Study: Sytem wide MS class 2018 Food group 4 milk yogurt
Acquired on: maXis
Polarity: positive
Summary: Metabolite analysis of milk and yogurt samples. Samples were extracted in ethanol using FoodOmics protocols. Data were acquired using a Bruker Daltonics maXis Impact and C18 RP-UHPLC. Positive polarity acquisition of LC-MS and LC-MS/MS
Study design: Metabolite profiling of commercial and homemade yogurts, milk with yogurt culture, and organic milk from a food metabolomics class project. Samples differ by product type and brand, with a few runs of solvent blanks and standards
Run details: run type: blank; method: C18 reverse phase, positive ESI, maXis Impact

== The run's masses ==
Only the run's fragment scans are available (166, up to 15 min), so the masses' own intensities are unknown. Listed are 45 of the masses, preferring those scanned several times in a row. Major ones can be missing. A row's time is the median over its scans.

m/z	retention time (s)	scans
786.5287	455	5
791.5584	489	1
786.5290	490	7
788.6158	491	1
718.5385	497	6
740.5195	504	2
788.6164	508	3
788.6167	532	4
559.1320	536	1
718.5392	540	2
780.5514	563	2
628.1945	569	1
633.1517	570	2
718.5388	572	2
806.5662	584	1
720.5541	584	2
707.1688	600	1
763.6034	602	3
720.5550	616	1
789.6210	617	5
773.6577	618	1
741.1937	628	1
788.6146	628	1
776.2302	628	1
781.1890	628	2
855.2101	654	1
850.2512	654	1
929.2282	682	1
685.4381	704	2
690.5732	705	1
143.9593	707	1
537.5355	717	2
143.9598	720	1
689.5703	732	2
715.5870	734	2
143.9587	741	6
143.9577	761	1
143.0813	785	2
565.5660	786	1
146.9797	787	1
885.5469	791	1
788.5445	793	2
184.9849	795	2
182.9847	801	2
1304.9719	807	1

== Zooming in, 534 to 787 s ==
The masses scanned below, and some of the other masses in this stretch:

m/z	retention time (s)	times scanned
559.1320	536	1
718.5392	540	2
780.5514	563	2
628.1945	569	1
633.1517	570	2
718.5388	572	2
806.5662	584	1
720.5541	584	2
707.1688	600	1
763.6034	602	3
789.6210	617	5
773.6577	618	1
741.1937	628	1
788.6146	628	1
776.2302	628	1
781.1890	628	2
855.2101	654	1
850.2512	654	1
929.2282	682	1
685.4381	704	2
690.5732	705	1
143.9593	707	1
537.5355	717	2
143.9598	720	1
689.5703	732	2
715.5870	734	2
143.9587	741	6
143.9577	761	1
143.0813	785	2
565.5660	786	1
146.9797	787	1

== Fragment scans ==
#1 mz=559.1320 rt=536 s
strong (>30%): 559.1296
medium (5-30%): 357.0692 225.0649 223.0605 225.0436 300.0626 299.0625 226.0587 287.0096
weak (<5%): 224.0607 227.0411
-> Reads as siloxane background ion. A better scan would help confirm this.

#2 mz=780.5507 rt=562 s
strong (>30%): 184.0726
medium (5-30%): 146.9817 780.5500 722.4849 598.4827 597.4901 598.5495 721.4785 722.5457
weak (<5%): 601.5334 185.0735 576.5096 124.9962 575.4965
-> Peaks explained: 597.4901 C39H65O4+, 146.9817 C2H5NaO4P+. Ion formula probably C42H80NNaO8P+. Likely class: Glycerophospholipids.

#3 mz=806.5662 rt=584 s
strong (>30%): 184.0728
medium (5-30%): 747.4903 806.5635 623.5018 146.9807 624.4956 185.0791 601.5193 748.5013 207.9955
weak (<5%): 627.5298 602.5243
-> Neutral losses: C3H9N to 747.4903. Fragment formulas: 624.4956 C33H71NO7P+, 601.5193 C39H69O4+. Ion C46H81NO8P+, likely [M+H]+ of C46H80NO8P; structure open. Likely class: Glycerophospholipids.

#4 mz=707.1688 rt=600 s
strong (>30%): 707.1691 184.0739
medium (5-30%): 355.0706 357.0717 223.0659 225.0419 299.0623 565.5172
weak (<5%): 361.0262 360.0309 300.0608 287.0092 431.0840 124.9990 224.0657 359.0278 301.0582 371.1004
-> Reads as siloxane background ion. A better scan would help confirm this.

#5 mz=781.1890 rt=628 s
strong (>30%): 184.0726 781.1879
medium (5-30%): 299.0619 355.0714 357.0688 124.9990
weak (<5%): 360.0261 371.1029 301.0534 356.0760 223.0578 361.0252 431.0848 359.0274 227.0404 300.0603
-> Reads as siloxane background ion. A better scan would help confirm this.

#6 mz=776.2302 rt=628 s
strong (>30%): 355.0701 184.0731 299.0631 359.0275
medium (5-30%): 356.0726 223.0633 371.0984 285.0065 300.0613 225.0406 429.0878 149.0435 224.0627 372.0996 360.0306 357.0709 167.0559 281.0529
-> Reads as siloxane background ion.

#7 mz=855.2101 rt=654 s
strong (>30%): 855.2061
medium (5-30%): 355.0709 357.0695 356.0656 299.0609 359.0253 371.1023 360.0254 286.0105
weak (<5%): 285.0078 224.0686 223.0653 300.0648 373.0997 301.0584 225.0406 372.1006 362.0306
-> Reads as siloxane background ion.

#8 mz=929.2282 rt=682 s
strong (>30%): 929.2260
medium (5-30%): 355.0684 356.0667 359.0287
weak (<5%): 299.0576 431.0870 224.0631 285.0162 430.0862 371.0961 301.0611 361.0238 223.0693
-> Reads as siloxane background ion.

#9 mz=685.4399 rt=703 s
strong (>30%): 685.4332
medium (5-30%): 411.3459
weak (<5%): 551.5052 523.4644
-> Ion formula probably C42H63NaO4P+. This ion alone may not settle the call.

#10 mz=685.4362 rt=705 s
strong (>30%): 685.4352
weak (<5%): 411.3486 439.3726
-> Ion formula C42H63NaO4P+; adduct and structure open. This ion alone may not settle the call.

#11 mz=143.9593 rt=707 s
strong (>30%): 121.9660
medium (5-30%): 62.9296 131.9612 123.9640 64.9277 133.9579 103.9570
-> Reads as inorganic or metal-containing ion.

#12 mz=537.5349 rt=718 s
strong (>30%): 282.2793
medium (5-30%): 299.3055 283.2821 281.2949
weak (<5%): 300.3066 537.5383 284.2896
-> [M+H]+ of C34H68N2O2; a weak lead is N-[2-(hexadecanoylamino)ethyl]hexadecanamide, CCCCCCCCCCCCCCCC(=O)NCCNC(=O)CCCCCCCCCCCCCCC or something close to it. Likely class: Fatty Acyls.

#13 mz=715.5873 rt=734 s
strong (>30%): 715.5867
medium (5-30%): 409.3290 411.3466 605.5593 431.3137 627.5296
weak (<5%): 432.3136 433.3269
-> Peaks explained: 627.5296 C39H72NaO4+, 433.3269 C25H46NaO4+, 431.3137 C25H44NaO4+, 409.3290 C23H46NaO4+. Ion C43H80NaO6+, likely [M+Na]+ of C43H80O6; structure open.

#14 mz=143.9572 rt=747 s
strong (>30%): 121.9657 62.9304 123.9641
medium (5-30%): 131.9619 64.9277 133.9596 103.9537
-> Reads as inorganic or metal-containing ion.

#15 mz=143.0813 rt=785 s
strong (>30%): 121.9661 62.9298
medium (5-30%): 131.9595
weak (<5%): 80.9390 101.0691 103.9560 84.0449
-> Ion formula probably C6H11N2O2+. Some main peaks are unassigned, so the spectrum may be mixed.

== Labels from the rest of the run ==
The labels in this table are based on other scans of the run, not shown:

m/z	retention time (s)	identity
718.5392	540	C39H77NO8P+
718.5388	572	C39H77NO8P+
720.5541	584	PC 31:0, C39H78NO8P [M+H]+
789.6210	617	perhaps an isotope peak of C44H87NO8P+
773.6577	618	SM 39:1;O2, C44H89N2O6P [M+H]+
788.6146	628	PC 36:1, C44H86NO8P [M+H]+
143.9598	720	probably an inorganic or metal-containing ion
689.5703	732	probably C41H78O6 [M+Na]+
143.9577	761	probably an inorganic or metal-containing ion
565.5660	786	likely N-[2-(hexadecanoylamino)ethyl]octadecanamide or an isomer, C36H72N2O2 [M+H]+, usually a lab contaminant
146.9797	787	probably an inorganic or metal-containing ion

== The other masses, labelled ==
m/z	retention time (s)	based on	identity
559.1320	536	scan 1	probably a siloxane background ion
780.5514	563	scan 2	tentatively C42H80NNaO8P+
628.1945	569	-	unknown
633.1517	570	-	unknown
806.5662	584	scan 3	probably C46H80NO8P [M+H]+
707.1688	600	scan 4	probably a siloxane background ion
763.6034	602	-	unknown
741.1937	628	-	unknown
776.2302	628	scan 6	probably a siloxane background ion
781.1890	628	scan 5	probably a siloxane background ion
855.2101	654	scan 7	probably a siloxane background ion
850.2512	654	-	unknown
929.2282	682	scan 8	probably a siloxane background ion
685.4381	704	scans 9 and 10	tentatively C42H63NaO4P+
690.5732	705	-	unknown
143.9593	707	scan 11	probably an inorganic or metal-containing ion
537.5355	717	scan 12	tentatively N-[2-(hexadecanoylamino)ethyl]hexadecanamide or an isomer, C34H68N2O2 [M+H]+, usually a lab contaminant
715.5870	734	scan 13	probably C43H80O6 [M+Na]+
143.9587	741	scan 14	probably an inorganic or metal-containing ion
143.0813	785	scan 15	tentatively C6H11N2O2+ (the spectrum may be mixed)